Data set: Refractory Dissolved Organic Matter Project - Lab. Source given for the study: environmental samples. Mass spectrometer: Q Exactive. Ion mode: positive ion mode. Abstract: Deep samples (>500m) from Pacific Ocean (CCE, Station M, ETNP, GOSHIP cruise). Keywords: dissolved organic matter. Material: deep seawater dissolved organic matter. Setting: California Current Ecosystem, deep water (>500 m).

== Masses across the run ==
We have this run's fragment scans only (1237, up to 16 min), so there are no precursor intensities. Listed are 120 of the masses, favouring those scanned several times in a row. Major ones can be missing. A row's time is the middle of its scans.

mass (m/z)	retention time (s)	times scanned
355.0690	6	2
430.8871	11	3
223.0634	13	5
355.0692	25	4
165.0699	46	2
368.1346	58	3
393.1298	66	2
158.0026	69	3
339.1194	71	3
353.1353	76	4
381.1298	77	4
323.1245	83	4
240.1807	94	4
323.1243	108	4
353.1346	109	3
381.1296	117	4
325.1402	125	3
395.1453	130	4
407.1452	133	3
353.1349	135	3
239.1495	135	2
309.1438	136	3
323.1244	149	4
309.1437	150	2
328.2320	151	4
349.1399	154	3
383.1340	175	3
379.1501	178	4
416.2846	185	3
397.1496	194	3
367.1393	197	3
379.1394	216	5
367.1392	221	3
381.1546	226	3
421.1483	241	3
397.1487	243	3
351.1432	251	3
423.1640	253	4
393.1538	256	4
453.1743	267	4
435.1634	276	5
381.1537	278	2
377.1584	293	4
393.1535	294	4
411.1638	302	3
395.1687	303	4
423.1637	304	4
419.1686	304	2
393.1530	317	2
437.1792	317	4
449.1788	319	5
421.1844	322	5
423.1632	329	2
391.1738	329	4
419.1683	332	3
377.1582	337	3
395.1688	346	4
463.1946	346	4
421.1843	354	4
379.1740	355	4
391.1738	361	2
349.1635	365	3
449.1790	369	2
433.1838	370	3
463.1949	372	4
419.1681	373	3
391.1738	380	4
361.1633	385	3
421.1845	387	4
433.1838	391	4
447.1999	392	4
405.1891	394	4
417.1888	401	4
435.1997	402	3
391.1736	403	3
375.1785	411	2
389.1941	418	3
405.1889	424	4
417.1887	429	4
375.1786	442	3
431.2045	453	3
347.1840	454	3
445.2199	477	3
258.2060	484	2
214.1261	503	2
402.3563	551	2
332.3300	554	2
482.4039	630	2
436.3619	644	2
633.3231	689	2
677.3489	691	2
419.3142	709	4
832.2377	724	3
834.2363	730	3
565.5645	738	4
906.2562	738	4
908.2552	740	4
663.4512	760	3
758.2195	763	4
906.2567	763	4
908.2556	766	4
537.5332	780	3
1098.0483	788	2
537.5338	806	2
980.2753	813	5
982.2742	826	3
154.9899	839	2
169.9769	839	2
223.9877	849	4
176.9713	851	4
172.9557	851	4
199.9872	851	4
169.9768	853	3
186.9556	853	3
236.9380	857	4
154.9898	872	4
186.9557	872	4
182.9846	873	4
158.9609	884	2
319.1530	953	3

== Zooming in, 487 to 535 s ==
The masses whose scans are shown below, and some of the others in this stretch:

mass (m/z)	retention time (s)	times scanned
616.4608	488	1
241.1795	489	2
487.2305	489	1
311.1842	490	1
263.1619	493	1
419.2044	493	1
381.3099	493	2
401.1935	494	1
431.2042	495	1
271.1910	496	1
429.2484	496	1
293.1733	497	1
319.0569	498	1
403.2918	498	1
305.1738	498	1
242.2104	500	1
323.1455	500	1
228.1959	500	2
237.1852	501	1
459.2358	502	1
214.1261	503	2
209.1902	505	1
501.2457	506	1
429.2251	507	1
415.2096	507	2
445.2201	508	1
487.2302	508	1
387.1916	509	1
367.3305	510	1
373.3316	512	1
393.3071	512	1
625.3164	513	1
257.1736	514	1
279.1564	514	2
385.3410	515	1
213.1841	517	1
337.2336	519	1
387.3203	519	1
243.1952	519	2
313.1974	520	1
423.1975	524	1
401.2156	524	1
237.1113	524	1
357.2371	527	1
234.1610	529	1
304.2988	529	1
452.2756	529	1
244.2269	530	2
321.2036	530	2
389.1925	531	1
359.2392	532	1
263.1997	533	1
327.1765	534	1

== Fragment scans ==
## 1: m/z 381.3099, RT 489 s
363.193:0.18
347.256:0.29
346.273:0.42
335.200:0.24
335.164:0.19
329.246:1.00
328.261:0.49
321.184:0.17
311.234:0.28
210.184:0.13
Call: Best ion formula, uncertain: C22H41N2O3+.

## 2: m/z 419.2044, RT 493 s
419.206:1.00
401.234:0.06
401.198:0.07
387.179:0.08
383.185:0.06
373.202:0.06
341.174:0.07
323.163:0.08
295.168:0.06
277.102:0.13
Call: Best ion formula, uncertain: C23H31O7+.

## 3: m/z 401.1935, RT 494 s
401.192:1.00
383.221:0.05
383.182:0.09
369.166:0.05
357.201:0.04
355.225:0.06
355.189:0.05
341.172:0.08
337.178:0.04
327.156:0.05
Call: Likely metal adduct ion.

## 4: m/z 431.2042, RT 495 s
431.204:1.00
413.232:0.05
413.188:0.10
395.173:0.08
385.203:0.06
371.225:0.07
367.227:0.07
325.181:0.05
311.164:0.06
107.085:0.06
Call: The ion is C24H31O7+. A better scan would help confirm this.

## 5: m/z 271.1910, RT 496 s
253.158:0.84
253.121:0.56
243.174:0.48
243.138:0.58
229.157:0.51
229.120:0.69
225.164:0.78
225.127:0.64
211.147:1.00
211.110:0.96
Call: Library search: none. No confident formula.

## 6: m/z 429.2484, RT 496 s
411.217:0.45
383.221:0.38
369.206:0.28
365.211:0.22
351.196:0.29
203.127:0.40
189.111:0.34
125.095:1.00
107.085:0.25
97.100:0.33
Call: Best ion formula, uncertain: C22H37O8+. A better scan would help confirm this.

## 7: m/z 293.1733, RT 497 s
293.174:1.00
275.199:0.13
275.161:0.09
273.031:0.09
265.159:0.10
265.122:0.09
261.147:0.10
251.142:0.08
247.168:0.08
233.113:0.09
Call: Best ion formula, uncertain: C17H25O4+.

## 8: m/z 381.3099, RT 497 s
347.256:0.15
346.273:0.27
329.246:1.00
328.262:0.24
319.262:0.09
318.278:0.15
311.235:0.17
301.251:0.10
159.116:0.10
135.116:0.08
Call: Best ion formula, uncertain: C22H41N2O3+. A better scan would help confirm this.

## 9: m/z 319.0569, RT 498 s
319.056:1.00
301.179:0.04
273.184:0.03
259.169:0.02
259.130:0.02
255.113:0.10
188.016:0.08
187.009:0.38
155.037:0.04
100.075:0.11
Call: Ion C10H20N2NaO2S3+, likely [M+Na]+ of C10H20N2O2S3; structure open.
Peaks:
- 319.056 = C10H20N2NaO2S3+ precursor
- 255.113 = C10H20N2NaO2S+ loss of S2
- 188.016 = C5H11NNaOS2+
- 100.075 = C5H10NO+
Chance of each structure for C10H20N2O2S3 [M+Na]+:
- 0.20 CCN(CC)C(=O)SSSC(=O)N(CC)CC (in silico)
- 0.80 not listed

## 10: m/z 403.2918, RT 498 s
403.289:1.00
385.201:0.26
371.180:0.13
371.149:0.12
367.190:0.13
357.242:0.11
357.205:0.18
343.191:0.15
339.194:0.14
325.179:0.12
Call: Best ion formula, uncertain: C22H40N2NaO3+. This ion alone may not settle the call.

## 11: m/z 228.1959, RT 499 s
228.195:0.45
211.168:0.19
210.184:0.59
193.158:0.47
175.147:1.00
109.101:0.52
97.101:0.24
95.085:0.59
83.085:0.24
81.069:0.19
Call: The ion is C13H26NO2+. Class: Fatty Acyls.
Peaks:
- 228.195 = C13H26NO2+ precursor
- 211.168 = C13H23O2+ loss of NH3
- 210.184 = C13H24NO+ loss of H2O
- 193.158 = C13H21O+ loss of H2O + NH3
- 175.147 = C13H19+ loss of 2 H2O + NH3
- 109.101 = C8H13+
- 97.101 = C7H13+
- 95.085 = C7H11+
- 83.085 = C6H11+
- 81.069 = C6H9+

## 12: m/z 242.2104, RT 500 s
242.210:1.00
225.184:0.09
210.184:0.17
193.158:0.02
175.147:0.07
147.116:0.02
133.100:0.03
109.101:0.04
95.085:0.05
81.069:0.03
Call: The ion is C14H28NO2+.
Peaks:
- 242.210 = C14H28NO2+ precursor
- 225.184 = C14H25O2+ loss of NH3
- 210.184 = C13H24NO+ loss of CH4O
- 193.158 = C13H21O+
- 175.147 = C13H19+
- 147.116 = C11H15+
- 133.100 = C10H13+
- 109.101 = C8H13+
- 95.085 = C7H11+
- 81.069 = C6H9+

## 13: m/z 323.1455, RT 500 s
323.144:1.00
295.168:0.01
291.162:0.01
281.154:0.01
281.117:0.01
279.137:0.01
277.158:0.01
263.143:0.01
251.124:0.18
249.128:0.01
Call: Best ion formula, uncertain: C15H24NaO6+.
Peaks:
- 323.144 = C15H24NaO6+ precursor
- 251.124 = C12H20NaO4+ loss of C3H4O2

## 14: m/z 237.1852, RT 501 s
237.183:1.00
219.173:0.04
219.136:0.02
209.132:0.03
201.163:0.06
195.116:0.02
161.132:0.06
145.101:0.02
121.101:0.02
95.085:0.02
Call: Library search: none. No confident formula. Neutral losses: H2O to 219.173, 2 H2O to 201.163. Low-mass fragments fit 161.132 C12H17+, 121.101 C9H13+, 95.085 C7H11+.

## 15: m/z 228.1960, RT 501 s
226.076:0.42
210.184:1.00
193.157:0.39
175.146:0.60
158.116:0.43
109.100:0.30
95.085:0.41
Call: Ion C13H26NO2+, likely [M+H]+ of C13H25NO2; structure open.
Peaks:
- 210.184 = C13H24NO+ loss of H2O
- 193.157 = C13H21O+ loss of H2O + NH3
- 175.146 = C13H19+ loss of 2 H2O + NH3
- 158.116 = C8H16NO2+ loss of C5H10
- 109.100 = C8H13+
- 95.085 = C7H11+
Chance of each structure for C13H25NO2 [M+H]+:
- 0.36 13-aminotridec-8-enoic acid, NCCCCC=CCCCCCCC(=O)O
- 0.64 not listed

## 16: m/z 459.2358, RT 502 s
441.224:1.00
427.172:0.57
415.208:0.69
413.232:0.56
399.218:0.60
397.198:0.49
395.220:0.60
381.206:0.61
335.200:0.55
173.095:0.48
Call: Ion C26H35O7+, likely [M+H]+ of C26H34O7; structure open.
Peaks:
- 441.224 = C26H33O6+ loss of H2O
- 415.208 = C24H31O6+ loss of C2H4O
- 397.198 = C24H29O5+ loss of C2H6O2
- 395.220 = C25H31O4+ loss of CH2O2 + H2O
- 335.200 = C23H27O2+
- 173.095 = C12H13O+

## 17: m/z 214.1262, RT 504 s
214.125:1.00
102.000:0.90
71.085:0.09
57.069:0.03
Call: [M+H]+ of C11H19NOS: Octhilinone, CCCCCCCCn1sccc1=O.
Peaks:
- 214.125 = C11H20NOS+ precursor
- 102.000 = C3H4NOS+
- 71.085 = C5H11+ (*CCCCC)
Chance of each structure for C11H19NOS [M+H]+:
- 0.97 Octhilinone, CCCCCCCCn1sccc1=O
- 0.03 not listed

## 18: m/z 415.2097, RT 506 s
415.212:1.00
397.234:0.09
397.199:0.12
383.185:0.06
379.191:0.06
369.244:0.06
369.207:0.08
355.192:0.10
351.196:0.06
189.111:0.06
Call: The ion is C24H31O6+.

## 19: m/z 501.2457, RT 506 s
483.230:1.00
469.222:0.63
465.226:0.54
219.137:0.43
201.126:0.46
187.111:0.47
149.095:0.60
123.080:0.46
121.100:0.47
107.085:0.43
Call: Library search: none. No confident formula. Low-mass fragments fit 149.095 C10H13O+, 123.080 C8H11O+, 121.100 C9H13+, 107.085 C8H11+.

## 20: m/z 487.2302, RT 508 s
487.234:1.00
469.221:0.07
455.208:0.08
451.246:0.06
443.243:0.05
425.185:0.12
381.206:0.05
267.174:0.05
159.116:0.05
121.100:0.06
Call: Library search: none. No confident formula. Low-mass fragments fit 159.116 C12H15+, 121.100 C9H13+.

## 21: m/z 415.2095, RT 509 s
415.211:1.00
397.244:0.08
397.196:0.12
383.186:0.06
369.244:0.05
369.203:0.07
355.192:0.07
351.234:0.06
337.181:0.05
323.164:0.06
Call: The ion is C24H31O6+. A better scan would help confirm this.

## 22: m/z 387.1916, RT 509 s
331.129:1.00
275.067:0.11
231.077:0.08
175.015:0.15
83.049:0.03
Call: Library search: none. Candidate ion formulas, none certain: C19H32O6P+ 0.55; C24H28NaO3+ 0.09. Under C19H32O6P+: fragment formulas: 331.129 C15H24O6P+, 275.067 C11H16O6P+, 231.077 C10H16O4P+, 175.015 C6H8O4P+. Neutral losses: C4H8 to 331.129.

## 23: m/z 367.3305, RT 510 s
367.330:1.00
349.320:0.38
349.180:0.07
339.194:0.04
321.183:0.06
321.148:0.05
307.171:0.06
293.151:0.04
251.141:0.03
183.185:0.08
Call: Best ion formula, uncertain: C22H43N2O2+.
Peaks:
- 367.330 = C22H43N2O2+ precursor
- 349.320 = C22H41N2O+ loss of H2O
- 183.185 = C11H23N2+

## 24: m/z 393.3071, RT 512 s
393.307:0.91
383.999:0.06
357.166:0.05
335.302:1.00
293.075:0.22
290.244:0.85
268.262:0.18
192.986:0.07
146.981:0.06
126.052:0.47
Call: [M+Na]+ of C21H42N2O3; probably Myristamidopropyl betaine, CCCCCCCCCCCCCC(=O)NCCC[N+](C)(C)CC(=O)[O-] or a near isomer. Class: Carboxylic acids and derivatives.
Peaks:
- 393.307 = C21H42N2NaO3+ precursor
- 335.302 = C19H40N2NaO+ loss of C2H2O2
- 290.244 = C17H33NNaO+
- 268.262 = C17H34NO+
- 126.052 = C4H9NNaO2+

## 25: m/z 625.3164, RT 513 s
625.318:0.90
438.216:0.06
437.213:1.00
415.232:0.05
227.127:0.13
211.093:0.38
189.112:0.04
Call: Best ion formula, uncertain: C30H50NaO12+.
Peaks:
- 625.318 = C30H50NaO12+ precursor
- 437.213 = C21H34NaO8+
- 227.127 = C12H19O4+
- 211.093 = C9H16NaO4+

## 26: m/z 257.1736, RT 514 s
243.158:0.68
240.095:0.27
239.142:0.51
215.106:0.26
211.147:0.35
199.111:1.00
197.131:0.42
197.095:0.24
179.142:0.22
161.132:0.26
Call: Best ion formula, uncertain: C14H25O4+.

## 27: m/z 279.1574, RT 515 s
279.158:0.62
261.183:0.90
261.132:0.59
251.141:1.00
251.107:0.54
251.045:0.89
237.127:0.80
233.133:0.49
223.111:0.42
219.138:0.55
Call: Best ion formula, uncertain: C16H23O4+. A better scan would help confirm this.

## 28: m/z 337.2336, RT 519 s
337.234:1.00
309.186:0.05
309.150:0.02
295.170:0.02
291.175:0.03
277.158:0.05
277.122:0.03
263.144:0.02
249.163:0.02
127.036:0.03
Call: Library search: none. No confident formula.

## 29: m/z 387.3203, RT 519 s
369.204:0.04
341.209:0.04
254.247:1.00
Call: Best ion formula, uncertain: C21H43N2O4+. A better scan would help confirm this.
Peaks:
- 254.247 = C16H32NO+

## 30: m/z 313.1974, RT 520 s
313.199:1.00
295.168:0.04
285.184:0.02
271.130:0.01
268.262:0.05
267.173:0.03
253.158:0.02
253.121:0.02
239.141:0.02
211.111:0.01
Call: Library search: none. No confident formula.

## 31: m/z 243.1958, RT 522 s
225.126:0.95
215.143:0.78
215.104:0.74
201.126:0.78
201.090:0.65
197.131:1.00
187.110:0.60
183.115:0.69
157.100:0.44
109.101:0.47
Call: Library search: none. No confident formula. Low-mass fragments fit 109.101 C8H13+.

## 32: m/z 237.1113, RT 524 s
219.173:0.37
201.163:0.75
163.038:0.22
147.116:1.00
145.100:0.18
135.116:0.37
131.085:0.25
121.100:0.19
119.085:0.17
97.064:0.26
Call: Ion C13H17O4+, likely [M+H]+ of C13H16O4; structure open.
Peaks:
- 163.038 = C9H7O3+ loss of C4H10O
- 147.116 = C11H15+ loss of C2H2O4
- 145.100 = C11H13+ loss of C2H4O4
- 135.116 = C10H15+
- 131.085 = C10H11+
- 121.100 = C9H13+
- 119.085 = C9H11+
- 97.064 = C6H9O+

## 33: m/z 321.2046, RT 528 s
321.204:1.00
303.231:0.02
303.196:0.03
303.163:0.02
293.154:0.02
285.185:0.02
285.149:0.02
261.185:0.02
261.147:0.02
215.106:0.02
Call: Best ion formula, uncertain: C19H29O4+.

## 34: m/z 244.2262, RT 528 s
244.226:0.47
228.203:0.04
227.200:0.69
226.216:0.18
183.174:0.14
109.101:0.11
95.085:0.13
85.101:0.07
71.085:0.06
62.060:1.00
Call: N-lauroylethanolamine, C14H29NO2, [M+H]+, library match (level 2). SMILES CCCCCCCCCCCC(=O)NCCO Branching and double-bond position are not determined by this spectrum.
Peaks:
- 244.226 = C14H30NO2+ precursor
- 227.200 = C14H27O2+ loss of NH3
- 226.216 = C14H28NO+ loss of H2O
- 183.174 = C12H23O+ loss of C2H7NO
- 109.101 = C8H13+
- 95.085 = C7H11+
- 85.101 = C6H13+
- 71.085 = C5H11+
- 62.060 = C2H8NO+

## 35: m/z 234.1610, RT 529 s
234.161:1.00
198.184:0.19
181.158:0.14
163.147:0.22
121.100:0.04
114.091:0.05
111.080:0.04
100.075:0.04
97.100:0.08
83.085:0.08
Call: Best ion formula, uncertain: C12H25ClNO+.
Peaks:
- 234.161 = C12H25ClNO+ precursor
- 198.184 = C12H24NO+ loss of HCl
- 121.100 = C9H13+
- 114.091 = C6H12NO+
- 111.080 = C7H11O+
- 100.075 = C5H10NO+
- 97.100 = C7H13+
- 83.085 = C6H11+

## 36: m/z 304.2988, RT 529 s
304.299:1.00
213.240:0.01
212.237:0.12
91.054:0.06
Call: [M]+ of C21H38N: Benzododecinium, CCCCCCCCCCCC[N+](C)(C)Cc1ccccc1, or an isomer much like it.
Peaks:
- 304.299 = C21H38N+ precursor
- 212.237 = C14H30N+ loss of C7H8
- 91.054 = C7H7+

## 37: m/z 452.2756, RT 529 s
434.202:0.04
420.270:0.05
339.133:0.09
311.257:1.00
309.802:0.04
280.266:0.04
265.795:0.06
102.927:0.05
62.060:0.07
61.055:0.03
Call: Lipid: LPE 16:1 (C21H42NO7P, [M+H]+). The chain is known only by its carbons and double bonds.
Peaks:
- 311.257 = C19H35O3+
- 62.060 = C2H8NO+

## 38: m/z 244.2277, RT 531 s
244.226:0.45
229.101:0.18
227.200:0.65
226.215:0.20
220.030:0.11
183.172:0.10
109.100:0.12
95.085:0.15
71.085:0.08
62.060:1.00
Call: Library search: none. No confident formula. Neutral losses: NH3 to 227.200. Low-mass fragments fit 71.085 C5H11+, 62.060 C2H8NO+.

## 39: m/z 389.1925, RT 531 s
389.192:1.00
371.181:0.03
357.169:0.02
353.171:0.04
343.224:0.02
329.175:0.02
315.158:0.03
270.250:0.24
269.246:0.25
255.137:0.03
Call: Best ion formula, uncertain: C20H30NaO6+. This ion alone may not settle the call.

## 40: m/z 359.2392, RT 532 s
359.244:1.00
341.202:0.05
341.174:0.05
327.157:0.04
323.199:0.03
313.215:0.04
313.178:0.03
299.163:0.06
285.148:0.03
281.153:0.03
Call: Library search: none. No confident formula.

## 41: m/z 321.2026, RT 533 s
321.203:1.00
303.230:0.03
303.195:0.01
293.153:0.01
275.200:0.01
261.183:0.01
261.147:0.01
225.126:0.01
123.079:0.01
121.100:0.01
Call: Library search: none. No confident formula. Low-mass fragments fit 121.100 C9H13+.

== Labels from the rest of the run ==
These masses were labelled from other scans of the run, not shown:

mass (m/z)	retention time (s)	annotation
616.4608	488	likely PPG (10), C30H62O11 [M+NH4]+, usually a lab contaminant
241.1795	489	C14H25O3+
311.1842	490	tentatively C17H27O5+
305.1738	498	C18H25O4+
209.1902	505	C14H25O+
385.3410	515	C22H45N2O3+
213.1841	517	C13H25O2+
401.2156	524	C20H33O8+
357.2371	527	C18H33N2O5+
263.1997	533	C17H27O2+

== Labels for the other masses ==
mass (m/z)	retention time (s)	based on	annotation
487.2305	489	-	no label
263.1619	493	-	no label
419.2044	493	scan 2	tentatively C23H31O7+
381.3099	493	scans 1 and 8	tentatively C22H41N2O3+
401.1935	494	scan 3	probably a metal adduct ion
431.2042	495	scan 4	probably C24H31O7+
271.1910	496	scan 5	no label
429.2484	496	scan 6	tentatively C22H37O8+
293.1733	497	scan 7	tentatively C17H25O4+
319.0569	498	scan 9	probably C10H20N2O2S3 [M+Na]+
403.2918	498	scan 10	tentatively C22H40N2NaO3+
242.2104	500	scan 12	C14H28NO2+
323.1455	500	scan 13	tentatively C15H24NaO6+
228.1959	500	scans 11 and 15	probably C13H25NO2 [M+H]+
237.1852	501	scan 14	no label
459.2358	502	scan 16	probably C26H34O7 [M+H]+
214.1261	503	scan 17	Octhilinone, C11H19NOS [M+H]+, usually a lab contaminant
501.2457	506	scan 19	no label
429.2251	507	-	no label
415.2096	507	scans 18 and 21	probably C24H31O6+
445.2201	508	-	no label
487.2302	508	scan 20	no label
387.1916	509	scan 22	no label
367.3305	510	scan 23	tentatively C22H43N2O2+
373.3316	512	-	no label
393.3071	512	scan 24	likely Myristamidopropyl betaine or an isomer, C21H42N2O3 [M+Na]+, usually a lab contaminant
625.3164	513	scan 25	tentatively C30H50NaO12+
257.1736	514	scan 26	tentatively C14H25O4+
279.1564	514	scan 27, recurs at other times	tentatively C16H23O4+ (perhaps background, or a peak's tail)
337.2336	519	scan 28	no label
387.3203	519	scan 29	tentatively C21H43N2O4+
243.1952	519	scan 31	no label
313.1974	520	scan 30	no label
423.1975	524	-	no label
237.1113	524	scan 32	probably C13H16O4 [M+H]+
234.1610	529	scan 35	tentatively C12H25ClNO+
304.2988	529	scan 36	Benzododecinium or an isomer, C21H38N [M]+, usually a lab contaminant
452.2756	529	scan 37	LPE 16:1, C21H42NO7P [M+H]+
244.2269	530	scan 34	putatively N-lauroylethanolamine or an isomer, C14H29NO2 [M+H]+
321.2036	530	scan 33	tentatively C19H29O4+
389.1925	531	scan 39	tentatively C20H30NaO6+
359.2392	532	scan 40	no label
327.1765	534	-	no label